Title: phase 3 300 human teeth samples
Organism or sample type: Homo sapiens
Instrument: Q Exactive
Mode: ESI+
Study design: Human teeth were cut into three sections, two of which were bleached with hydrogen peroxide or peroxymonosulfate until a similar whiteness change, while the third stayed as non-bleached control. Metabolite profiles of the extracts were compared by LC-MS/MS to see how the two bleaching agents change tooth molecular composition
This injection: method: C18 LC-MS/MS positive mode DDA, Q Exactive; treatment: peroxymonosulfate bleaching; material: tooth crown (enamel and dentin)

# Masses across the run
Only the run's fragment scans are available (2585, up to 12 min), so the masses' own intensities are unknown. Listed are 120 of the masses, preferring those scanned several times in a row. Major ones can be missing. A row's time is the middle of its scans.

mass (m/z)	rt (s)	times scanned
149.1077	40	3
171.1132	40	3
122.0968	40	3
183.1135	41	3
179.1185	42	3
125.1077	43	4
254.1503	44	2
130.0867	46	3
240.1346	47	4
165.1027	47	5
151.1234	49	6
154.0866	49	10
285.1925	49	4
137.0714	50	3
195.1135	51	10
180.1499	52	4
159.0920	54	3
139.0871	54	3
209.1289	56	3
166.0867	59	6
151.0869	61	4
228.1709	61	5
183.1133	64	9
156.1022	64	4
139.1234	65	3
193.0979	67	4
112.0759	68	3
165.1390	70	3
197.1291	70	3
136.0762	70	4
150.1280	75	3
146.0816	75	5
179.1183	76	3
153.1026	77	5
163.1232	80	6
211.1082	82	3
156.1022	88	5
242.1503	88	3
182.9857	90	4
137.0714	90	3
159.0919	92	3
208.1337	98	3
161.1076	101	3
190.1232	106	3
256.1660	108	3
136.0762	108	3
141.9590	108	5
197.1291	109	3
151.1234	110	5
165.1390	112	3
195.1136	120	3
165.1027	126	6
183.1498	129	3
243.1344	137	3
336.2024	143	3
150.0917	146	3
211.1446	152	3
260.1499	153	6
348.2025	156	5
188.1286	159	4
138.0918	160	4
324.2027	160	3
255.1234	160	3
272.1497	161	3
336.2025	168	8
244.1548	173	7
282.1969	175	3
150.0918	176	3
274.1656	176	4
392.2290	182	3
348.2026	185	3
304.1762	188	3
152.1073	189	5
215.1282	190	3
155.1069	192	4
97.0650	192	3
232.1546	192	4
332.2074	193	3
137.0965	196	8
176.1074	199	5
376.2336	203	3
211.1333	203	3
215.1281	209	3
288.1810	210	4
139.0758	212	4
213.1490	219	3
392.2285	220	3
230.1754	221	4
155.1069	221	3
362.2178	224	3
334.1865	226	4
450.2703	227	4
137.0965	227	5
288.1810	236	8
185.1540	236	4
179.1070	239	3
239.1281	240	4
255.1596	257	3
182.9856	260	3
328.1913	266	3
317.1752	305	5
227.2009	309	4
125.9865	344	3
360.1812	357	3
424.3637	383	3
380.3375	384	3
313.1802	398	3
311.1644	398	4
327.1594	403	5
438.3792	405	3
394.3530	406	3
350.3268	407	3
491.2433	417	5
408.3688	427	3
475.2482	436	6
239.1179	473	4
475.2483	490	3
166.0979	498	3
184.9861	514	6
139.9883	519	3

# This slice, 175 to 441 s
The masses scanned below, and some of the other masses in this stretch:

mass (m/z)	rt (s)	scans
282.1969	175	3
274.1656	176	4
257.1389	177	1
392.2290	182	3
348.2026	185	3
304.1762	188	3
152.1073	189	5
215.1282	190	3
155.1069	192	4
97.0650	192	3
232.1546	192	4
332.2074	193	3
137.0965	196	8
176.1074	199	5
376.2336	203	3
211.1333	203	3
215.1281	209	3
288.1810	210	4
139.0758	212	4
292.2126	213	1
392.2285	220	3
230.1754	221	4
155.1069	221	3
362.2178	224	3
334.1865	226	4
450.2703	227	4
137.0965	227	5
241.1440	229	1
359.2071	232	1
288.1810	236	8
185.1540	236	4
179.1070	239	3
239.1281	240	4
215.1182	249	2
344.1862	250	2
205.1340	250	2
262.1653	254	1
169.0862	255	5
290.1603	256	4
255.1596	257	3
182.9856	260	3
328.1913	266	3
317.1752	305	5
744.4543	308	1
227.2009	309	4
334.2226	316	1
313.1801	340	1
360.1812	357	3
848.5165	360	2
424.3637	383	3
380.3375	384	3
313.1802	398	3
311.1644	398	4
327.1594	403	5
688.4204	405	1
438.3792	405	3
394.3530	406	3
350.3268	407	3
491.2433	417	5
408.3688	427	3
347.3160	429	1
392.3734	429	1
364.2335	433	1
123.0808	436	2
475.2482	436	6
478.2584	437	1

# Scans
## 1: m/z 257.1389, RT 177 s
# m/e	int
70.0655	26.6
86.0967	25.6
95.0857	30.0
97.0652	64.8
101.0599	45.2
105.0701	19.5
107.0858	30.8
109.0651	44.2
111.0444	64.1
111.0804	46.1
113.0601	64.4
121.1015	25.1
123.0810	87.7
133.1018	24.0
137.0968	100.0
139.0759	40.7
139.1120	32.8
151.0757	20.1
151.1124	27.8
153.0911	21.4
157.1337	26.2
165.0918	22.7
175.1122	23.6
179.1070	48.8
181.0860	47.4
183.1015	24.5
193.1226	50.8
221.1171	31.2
Precursor loses 2 H2O to 221.1171, CH2O2 + H2O to 193.1226, C6H10O4 to 111.0804, C6H10O5 to 95.0857. Fragments with one fitting formula: 165.0918 C10H13O2+, 151.1124 C10H15O+, 151.0757 C9H11O2+, 139.1120 C9H15O+, 139.0759 C8H11O2+, 137.0968 C9H13O+, 133.1018 C10H13+, 121.1015 C9H13+, 113.0601 C6H9O2+, 111.0804 C7H11O+, 111.0444 C6H7O2+, 109.0651 C7H9O+, 107.0858 C8H11+, 105.0701 C8H9+, 101.0599 C5H9O2+, 97.0652 C6H9O+, 95.0857 C7H11+, 86.0967 C5H12N+, 70.0655 C4H8N+. Often a marker: 86.0967 (leucine or isoleucine immonium), 70.0655 (proline immonium); isomers are possible.

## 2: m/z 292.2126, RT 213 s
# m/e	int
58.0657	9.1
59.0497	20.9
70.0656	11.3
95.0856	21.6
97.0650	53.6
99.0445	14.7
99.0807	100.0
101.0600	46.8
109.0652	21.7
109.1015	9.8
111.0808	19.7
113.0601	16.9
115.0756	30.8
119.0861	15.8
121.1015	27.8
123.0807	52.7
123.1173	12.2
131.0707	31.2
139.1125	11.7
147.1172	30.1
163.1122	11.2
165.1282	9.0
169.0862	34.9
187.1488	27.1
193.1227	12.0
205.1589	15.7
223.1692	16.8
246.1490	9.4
Likely formula C14H26O5 ([M+NH4]+, ion C14H30NO5+).
Fragment ions: 59.0497: C3H7O+; 95.0856: C7H11+; 97.0650: C6H9O+; 99.0445: C5H7O2+; 99.0807: C6H11O+; 101.0600: C5H9O2+; 109.0652: C7H9O+; 109.1015: C8H13+; 111.0808: C7H11O+; 113.0601: C6H9O2+; 115.0756: C6H11O2+; 119.0861: C9H11+; 121.1015: C9H13+; 123.1173: C9H15+; 131.0707: C6H11O3+; 139.1125: C9H15O+; 147.1172: C11H15+; 163.1122: C11H15O+; 165.1282: C11H17O+; 193.1227: C12H17O2+

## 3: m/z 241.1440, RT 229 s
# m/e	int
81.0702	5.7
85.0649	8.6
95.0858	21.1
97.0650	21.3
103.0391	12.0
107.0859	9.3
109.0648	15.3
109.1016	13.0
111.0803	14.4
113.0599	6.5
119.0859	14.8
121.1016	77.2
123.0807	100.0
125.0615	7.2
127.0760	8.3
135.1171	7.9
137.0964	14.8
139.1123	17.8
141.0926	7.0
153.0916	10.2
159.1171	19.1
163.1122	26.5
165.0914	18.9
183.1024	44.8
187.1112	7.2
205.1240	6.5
Likely formula C13H20O4 ([M+H]+, ion C13H21O4+).
Fragment ions: 81.0702: C6H9+; 85.0649: C5H9O+; 95.0858: C7H11+; 97.0650: C6H9O+; 103.0391: C4H7O3+; 107.0859: C8H11+; 109.0648: C7H9O+; 109.1016: C8H13+; 111.0803: C7H11O+; 113.0599: C6H9O2+; 119.0859: C9H11+; 121.1016: C9H13+; 127.0760: C7H11O2+; 135.1171: C10H15+; 137.0964: C9H13O+; 139.1123: C9H15O+; 153.0916: C9H13O2+; 159.1171: C12H15+; 163.1122: C11H15O+; 165.0914: C10H13O2+; 183.1024: C10H15O3+; 187.1112: C13H15O+

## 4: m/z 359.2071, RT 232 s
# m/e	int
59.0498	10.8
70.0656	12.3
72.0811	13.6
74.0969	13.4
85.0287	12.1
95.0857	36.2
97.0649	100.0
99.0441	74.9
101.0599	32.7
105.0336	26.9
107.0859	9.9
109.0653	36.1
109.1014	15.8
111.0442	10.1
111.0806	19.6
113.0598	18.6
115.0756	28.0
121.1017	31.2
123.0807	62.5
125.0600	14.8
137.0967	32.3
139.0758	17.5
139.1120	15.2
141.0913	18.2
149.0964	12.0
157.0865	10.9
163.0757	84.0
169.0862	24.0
Fragments with one fitting formula: 157.0865 C8H13O3+, 149.0964 C10H13O+, 141.0913 C8H13O2+, 139.1120 C9H15O+, 139.0758 C8H11O2+, 137.0967 C9H13O+, 125.0600 C7H9O2+, 121.1017 C9H13+, 115.0756 C6H11O2+, 113.0598 C6H9O2+, 111.0806 C7H11O+, 111.0442 C6H7O2+, 109.1014 C8H13+, 109.0653 C7H9O+, 107.0859 C8H11+, 101.0599 C5H9O2+, 99.0441 C5H7O2+, 97.0649 C6H9O+, 95.0857 C7H11+, 85.0287 C4H5O2+, 74.0969 C4H12N+, 72.0811 C4H10N+, 70.0656 C4H8N+, 59.0498 C3H7O+.

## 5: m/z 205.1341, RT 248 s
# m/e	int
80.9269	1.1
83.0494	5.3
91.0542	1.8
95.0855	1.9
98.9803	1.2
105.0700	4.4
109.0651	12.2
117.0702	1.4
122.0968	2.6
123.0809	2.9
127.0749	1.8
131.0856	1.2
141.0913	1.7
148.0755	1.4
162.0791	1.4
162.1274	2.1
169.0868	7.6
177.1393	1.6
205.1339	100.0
Likely formula C12H16N2O ([M+H]+, ion C12H17N2O+).
Fragment ions: 83.0494: C5H7O+; 91.0542: C7H7+; 95.0855: C7H11+; 105.0700: C8H9+; 109.0651: C7H9O+; 117.0702: C9H9+; 122.0968: C8H12N+; 131.0856: C10H11+; 148.0755: C9H10NO+; 162.0791: C9H10N2O+•; 162.1274: C11H16N+; 177.1393: C11H17N2+; 205.1339: C12H17N2O+ precursor

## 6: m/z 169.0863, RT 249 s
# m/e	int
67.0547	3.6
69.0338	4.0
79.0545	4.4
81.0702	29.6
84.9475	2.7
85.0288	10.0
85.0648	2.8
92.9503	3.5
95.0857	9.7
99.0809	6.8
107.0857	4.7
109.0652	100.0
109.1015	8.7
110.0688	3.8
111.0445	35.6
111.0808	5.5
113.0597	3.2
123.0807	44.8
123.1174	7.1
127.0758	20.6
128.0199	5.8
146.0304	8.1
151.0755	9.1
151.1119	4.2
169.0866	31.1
Composition C9H13O3+; not identified further.
Fragment ions: 79.0545: C6H7+; 81.0702: C6H9+; 85.0288: C4H5O2+; 95.0857: C7H11+; 99.0809: C6H11O+; 107.0857: C8H11+; 109.0652: C7H9O+; 111.0445: C6H7O2+; 111.0808: C7H11O+; 127.0758: C7H11O2+; 151.0755: C9H11O2+; 169.0866: C9H13O3+ precursor

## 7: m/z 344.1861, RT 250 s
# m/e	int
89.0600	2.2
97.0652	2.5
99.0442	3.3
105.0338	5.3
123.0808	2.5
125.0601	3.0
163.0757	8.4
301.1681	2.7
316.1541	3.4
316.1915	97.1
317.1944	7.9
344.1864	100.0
Composition C20H26NO4+; not identified further.
Fragment ions: 105.0338: C7H5O+; 163.0757: C10H11O2+; 316.1915: C19H26NO3+; 344.1864: C20H26NO4+ precursor

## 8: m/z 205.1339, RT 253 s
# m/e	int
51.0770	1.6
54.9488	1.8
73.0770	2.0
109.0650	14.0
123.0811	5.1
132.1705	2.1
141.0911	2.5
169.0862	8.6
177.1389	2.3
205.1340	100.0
Composition C12H17N2O+; not identified further.
Fragment ions: 73.0770: C3H9N2+; 109.0650: C7H9O+; 177.1389: C11H17N2+; 205.1340: C12H17N2O+ precursor
Candidates for C12H16N2O [M+H]+, with the chance of each: N-Methylcytisine, CN1CC2CC(C1)c1cccc(=O)n1C2: 0.15; other: 0.85

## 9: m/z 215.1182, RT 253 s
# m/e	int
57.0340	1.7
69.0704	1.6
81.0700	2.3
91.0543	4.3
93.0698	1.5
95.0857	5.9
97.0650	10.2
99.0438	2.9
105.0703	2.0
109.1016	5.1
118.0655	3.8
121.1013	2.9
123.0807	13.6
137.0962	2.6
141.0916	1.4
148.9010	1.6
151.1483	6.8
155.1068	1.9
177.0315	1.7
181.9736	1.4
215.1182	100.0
Likely formula C13H14N2O ([M+H]+, ion C13H15N2O+).
Fragment ions: 57.0340: C3H5O+; 69.0704: C5H9+; 81.0700: C6H9+; 91.0543: C7H7+; 93.0698: C7H9+; 95.0857: C7H11+; 97.0650: C6H9O+; 105.0703: C8H9+; 118.0655: C8H8N+; 121.1013: C9H13+; 137.0962: C9H13O+; 215.1182: C13H15N2O+ precursor
Candidates for C13H14N2O [M+H]+, with the chance of each: 4-benzylidene-2-propan-2-yl-1H-imidazol-5-one, CC(C)C1=NC(=Cc2ccccc2)C(=O)N1: 0.17; 4-benzylidene-2-propyl-1H-imidazol-5-one, CCCC1=NC(=Cc2ccccc2)C(=O)N1: 0.06; other: 0.77

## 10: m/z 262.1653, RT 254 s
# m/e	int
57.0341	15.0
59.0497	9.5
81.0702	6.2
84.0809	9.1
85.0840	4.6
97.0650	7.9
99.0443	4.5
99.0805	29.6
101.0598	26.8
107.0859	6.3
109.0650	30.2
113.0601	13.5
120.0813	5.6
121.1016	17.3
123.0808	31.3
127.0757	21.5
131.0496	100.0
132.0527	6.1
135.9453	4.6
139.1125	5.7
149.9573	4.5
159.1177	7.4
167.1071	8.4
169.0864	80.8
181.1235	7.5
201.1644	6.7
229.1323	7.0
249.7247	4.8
Likely formula C12H20O5 ([M+NH4]+, ion C12H24NO5+).
Fragment ions: 57.0341: C3H5O+; 59.0497: C3H7O+; 81.0702: C6H9+; 97.0650: C6H9O+; 99.0443: C5H7O2+; 99.0805: C6H11O+; 101.0598: C5H9O2+; 107.0859: C8H11+; 109.0650: C7H9O+; 113.0601: C6H9O2+; 121.1016: C9H13+; 127.0757: C7H11O2+; 131.0496: C9H7O+; 139.1125: C9H15O+; 167.1071: C10H15O2+; 169.0864: C9H13O3+; 181.1235: C11H17O2+

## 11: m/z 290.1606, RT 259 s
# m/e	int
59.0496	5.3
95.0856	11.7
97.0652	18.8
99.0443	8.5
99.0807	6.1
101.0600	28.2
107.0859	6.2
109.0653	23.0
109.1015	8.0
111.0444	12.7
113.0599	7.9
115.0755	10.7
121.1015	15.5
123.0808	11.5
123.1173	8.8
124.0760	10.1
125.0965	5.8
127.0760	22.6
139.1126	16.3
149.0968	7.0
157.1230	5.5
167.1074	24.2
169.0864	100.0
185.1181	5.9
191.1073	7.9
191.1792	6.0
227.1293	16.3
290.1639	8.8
Likely formula C13H20O6 ([M+NH4]+, ion C13H24NO6+).
Fragment ions: 59.0496: C3H7O+; 95.0856: C7H11+; 97.0652: C6H9O+; 99.0443: C5H7O2+; 99.0807: C6H11O+; 101.0600: C5H9O2+; 107.0859: C8H11+; 109.0653: C7H9O+; 109.1015: C8H13+; 111.0444: C6H7O2+; 113.0599: C6H9O2+; 115.0755: C6H11O2+; 121.1015: C9H13+; 123.1173: C9H15+; 125.0965: C8H13O+; 127.0760: C7H11O2+; 139.1126: C9H15O+; 149.0968: C10H13O+; 157.1230: C9H17O2+; 167.1074: C10H15O2+; 169.0864: C9H13O3+; 185.1181: C10H17O3+; 191.1073: C12H15O2+; 227.1293: C12H19O4+; 290.1639: C13H24NO6+ precursor
Candidates for C13H20O6 [M+NH4]+, with the chance of each: 6,8-dioxotridecanedioic acid, O=C(O)CCCCC(=O)CC(=O)CCCCC(=O)O: 0.05; CCC1CC(=O)OC(C)CC(=O)OC(C)CC(=O)O1: 0.03; CC(C)(CC(=O)CC(=O)CC(C)(C)C(=O)O)C(=O)O (in silico): 0.03; other: 0.89

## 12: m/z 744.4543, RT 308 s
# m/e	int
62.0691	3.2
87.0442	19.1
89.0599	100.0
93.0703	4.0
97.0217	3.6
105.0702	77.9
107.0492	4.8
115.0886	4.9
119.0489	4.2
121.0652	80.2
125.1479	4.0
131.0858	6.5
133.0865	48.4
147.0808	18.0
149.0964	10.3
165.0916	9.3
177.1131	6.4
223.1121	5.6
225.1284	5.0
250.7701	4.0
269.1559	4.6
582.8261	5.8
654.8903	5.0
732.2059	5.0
Likely formula C38H62O13 ([M+NH4]+, ion C38H66NO13+).
Fragment ions: 87.0442: C4H7O2+; 89.0599: C4H9O2+; 105.0702: C8H9+; 107.0492: C7H7O+; 119.0489: C8H7O+; 121.0652: C8H9O+; 131.0858: C10H11+; 133.0865: C6H13O3+; 147.0808: C10H11O+; 149.0964: C10H13O+; 165.0916: C10H13O2+; 177.1131: C8H17O4+; 223.1121: C16H15O+; 225.1284: C16H17O+

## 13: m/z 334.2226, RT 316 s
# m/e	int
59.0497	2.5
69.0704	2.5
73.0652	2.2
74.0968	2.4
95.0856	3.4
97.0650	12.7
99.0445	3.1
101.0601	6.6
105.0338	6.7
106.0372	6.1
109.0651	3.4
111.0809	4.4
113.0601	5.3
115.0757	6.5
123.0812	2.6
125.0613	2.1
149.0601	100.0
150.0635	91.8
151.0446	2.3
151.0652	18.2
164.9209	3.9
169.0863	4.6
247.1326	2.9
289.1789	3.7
Ion formula probably C16H32NO6+. This spectrum alone may not be enough to confirm it.
Fragment ions: 97.0650: C6H9O+; 101.0601: C5H9O2+; 105.0338: C7H5O+; 111.0809: C7H11O+; 113.0601: C6H9O2+; 115.0757: C6H11O2+; 149.0601: C9H9O2+; 169.0863: C9H13O3+

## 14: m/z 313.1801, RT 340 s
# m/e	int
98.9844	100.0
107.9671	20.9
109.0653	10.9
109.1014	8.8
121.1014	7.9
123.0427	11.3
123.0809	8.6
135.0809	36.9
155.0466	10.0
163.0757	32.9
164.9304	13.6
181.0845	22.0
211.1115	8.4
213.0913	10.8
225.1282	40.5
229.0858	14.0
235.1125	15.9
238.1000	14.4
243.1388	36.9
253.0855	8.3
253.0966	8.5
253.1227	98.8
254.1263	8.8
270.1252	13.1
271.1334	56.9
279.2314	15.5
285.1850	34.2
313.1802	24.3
Likely formula C20H24O3 ([M+H]+, ion C20H25O3+).
Fragment ions: 109.0653: C7H9O+; 109.1014: C8H13+; 121.1014: C9H13+; 135.0809: C9H11O+; 163.0757: C10H11O2+; 211.1115: C15H15O+; 213.0913: C14H13O2+; 225.1282: C16H17O+; 229.0858: C14H13O3+; 235.1125: C17H15O+; 238.1000: C16H14O2+•; 243.1388: C16H19O2+; 253.1227: C17H17O2+; 270.1252: C17H18O3+•; 271.1334: C17H19O3+; 285.1850: C19H25O2+; 313.1802: C20H25O3+ precursor

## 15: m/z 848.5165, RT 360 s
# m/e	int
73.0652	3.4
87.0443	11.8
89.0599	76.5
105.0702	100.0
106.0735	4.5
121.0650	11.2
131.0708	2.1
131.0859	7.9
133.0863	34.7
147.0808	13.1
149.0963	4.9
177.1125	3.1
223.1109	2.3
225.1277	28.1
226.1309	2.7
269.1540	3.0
Likely formula C46H70O13 ([M+NH4]+, ion C46H74NO13+).
Fragment ions: 87.0443: C4H7O2+; 105.0702: C8H9+; 121.0650: C8H9O+; 131.0859: C10H11+; 147.0808: C10H11O+; 149.0963: C10H13O+; 225.1277: C16H17O+
Candidates for C46H70O13 [M+NH4]+, with the chance of each: CC(OCCOCCOCCOCCOCCOCCOCCOCCOCCOCCOCCOCCOc1ccc(C(C)c2ccccc2)cc1)c1ccccc1 (in silico): 0.11; other: 0.89

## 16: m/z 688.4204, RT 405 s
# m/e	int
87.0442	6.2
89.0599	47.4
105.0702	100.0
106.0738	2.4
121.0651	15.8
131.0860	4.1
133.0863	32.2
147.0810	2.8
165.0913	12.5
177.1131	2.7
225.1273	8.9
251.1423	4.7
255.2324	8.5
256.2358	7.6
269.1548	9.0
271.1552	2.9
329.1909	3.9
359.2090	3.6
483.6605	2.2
Fragments with one fitting formula: 133.0863 C6H13O3+, 121.0651 C8H9O+, 105.0702 C8H9+, 89.0599 C4H9O2+, 87.0442 C4H7O2+. Often a marker: 133.0863 (polyethylene glycol unit), 89.0599 (polyethylene glycol unit); isomers are possible.

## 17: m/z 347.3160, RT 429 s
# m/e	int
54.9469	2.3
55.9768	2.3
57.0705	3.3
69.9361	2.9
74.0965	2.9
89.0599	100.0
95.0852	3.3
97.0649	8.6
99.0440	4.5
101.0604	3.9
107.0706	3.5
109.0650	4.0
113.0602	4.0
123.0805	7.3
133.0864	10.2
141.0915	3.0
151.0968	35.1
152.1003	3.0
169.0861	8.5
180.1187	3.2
Tentatively 2-[2-(2-tetradecoxyethoxy)ethoxy]ethanol, CCCCCCCCCCCCCCOCCOCCOCCO or a related isomer (C20H42O4, [M+H]+). Class: Organooxygen compounds.
Fragment ions: 97.0649: C6H9O+; 99.0440: C5H7O2+; 109.0650: C7H9O+; 151.0968: C6H15O4+

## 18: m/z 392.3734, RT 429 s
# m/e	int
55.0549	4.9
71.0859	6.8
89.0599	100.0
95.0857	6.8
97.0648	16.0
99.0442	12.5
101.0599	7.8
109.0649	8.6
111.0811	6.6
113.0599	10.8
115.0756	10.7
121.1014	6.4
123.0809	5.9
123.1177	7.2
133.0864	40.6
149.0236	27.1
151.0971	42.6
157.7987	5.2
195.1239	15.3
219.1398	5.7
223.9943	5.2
Tentatively 2-[2-(2-hexadecoxyethoxy)ethoxy]ethanol, CCCCCCCCCCCCCCCCOCCOCCOCCO or a related isomer (C22H46O4, [M+NH4]+). A better scan would help confirm this.
Fragment ions: 55.0549: C4H7+; 71.0859: C5H11+; 95.0857: C7H11+; 97.0648: C6H9O+; 99.0442: C5H7O2+; 101.0599: C5H9O2+; 109.0649: C7H9O+; 111.0811: C7H11O+; 113.0599: C6H9O2+; 115.0756: C6H11O2+; 121.1014: C9H13+; 123.1177: C9H15+; 151.0971: C6H15O4+

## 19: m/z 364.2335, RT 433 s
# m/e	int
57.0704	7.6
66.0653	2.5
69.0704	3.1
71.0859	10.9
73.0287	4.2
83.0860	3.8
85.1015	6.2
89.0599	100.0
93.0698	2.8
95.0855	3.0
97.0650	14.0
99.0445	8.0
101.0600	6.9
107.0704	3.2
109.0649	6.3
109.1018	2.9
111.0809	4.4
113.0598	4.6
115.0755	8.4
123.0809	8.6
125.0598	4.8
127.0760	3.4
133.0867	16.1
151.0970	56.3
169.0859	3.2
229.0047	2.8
Ion formula probably C17H34NO7+.
Fragment ions: 57.0704: C4H9+; 71.0859: C5H11+; 73.0287: C3H5O2+; 85.1015: C6H13+; 89.0599: C4H9O2+; 97.0650: C6H9O+; 99.0445: C5H7O2+; 101.0600: C5H9O2+; 109.0649: C7H9O+; 111.0809: C7H11O+; 113.0598: C6H9O2+; 115.0755: C6H11O2+; 125.0598: C7H9O2+; 133.0867: C6H13O3+; 151.0970: C6H15O4+

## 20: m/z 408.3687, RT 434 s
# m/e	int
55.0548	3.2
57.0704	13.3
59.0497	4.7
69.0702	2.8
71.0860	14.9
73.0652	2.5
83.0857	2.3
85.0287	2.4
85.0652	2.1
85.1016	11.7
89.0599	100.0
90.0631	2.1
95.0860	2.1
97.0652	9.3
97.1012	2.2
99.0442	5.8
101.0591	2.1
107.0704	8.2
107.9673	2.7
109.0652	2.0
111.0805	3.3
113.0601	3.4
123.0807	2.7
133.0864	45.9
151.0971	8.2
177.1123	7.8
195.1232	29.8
Tentatively 2-[2-[2-(2-tetradecoxyethoxy)ethoxy]ethoxy]ethanol, CCCCCCCCCCCCCCOCCOCCOCCOCCO or a related isomer (C22H46O5, [M+NH4]+). Class: Organooxygen compounds.
Fragment ions: 57.0704: C4H9+; 59.0497: C3H7O+; 71.0860: C5H11+; 85.1016: C6H13+; 97.0652: C6H9O+; 99.0442: C5H7O2+; 107.0704: C4H11O3+; 151.0971: C6H15O4+; 195.1232: C8H19O5+

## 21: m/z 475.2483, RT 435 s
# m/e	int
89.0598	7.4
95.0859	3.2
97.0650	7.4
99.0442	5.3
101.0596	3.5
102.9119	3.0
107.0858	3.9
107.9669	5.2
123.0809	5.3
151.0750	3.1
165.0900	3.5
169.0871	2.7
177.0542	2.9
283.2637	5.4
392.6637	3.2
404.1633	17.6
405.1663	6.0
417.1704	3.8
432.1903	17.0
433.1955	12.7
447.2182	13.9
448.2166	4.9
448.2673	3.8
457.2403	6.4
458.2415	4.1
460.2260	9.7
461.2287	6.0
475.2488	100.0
Ion formula probably C30H35O5+. Another ion of the same compound would help confirm this.
Fragment ions: 95.0859: C7H11+; 97.0650: C6H9O+; 99.0442: C5H7O2+; 101.0596: C5H9O2+; 107.0858: C8H11+; 151.0750: C9H11O2+; 169.0871: C9H13O3+; 177.0542: C10H9O3+; 404.1633: C25H24O5+•; 417.1704: C26H25O5+; 447.2182: C28H31O5+; 460.2260: C29H32O5+•; 475.2488: C30H35O5+ precursor

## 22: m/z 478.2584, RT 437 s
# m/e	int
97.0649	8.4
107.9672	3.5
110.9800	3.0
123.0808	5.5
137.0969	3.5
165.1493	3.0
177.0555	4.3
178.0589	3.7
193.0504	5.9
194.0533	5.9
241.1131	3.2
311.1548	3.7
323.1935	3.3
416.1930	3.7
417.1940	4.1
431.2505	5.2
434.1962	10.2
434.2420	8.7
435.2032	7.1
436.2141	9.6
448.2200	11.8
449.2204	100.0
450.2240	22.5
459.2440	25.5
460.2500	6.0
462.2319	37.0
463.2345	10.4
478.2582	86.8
Fragments with one fitting formula: 97.0649 C6H9O+.

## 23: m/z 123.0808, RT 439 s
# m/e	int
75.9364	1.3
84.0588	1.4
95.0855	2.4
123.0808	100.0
Composition C8H11O+; not identified further.

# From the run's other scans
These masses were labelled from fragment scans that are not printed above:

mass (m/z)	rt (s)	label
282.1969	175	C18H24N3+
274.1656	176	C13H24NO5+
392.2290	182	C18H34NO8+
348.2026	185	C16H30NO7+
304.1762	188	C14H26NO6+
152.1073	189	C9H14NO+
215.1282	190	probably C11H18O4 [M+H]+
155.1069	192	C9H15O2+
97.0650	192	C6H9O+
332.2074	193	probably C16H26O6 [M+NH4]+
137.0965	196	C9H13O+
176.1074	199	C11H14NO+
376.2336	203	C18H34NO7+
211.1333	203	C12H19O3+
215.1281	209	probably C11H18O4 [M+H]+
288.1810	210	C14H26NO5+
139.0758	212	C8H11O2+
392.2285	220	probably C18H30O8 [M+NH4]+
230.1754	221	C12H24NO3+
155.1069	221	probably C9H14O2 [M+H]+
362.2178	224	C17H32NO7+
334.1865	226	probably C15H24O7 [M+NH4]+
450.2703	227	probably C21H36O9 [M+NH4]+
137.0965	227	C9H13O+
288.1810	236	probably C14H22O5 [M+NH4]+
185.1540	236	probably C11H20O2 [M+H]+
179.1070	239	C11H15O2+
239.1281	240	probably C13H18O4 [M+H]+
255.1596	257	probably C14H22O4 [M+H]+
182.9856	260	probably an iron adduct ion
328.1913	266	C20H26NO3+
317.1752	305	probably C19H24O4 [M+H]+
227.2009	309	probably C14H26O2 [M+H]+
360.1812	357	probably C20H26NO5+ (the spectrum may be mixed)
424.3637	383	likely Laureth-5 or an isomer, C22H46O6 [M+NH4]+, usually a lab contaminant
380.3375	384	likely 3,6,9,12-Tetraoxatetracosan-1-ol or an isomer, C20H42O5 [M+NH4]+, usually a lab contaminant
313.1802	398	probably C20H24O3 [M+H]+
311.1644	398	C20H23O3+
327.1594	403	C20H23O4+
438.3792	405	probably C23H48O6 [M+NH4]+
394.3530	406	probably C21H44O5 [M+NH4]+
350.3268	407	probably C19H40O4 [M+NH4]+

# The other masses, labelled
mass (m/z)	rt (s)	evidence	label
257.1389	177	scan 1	unlabelled
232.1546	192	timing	probably [M+NH4]+ of the molecule that gives 215.1282 (C11H18O4)
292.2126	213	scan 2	probably C14H26O5 [M+NH4]+
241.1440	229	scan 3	probably C13H20O4 [M+H]+
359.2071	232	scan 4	unlabelled
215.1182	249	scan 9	probably C13H14N2O [M+H]+
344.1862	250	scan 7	C20H26NO4+
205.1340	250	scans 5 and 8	probably C12H16N2O [M+H]+
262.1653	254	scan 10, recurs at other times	probably C12H20O5 [M+NH4]+ (perhaps background, or a peak's tail)
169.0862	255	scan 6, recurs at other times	C9H13O3+ (perhaps background, or a peak's tail)
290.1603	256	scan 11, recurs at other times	probably C13H20O6 [M+NH4]+ (perhaps background, or a peak's tail)
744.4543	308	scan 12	probably C38H62O13 [M+NH4]+
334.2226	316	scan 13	tentatively C16H32NO6+
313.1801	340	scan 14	probably C20H24O3 [M+H]+
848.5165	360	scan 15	probably C46H70O13 [M+NH4]+, in a PEG-type series, so probably a contaminant
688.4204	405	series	probably a PEG-type polymer or detergent, one of a series with steps of C2H4O
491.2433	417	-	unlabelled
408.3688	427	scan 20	tentatively 2-[2-[2-(2-tetradecoxyethoxy)ethoxy]ethoxy]ethanol or an isomer, C22H46O5 [M+NH4]+, usually a lab contaminant
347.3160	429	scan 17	tentatively 2-[2-(2-tetradecoxyethoxy)ethoxy]ethanol or an isomer, C20H42O4 [M+H]+, usually a lab contaminant
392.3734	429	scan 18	tentatively 2-[2-(2-hexadecoxyethoxy)ethoxy]ethanol or an isomer, C22H46O4 [M+NH4]+, usually a lab contaminant
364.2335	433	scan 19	tentatively C17H34NO7+
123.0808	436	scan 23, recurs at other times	probably C8H11O+ (perhaps background, or a peak's tail)
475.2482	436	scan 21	tentatively C30H35O5+
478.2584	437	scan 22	unlabelled

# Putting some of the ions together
- At 190 s, 2 masses probably come from one molecule, C11H18O4: 215.1282 [M+H]+ and 232.1546 [M+NH4]+.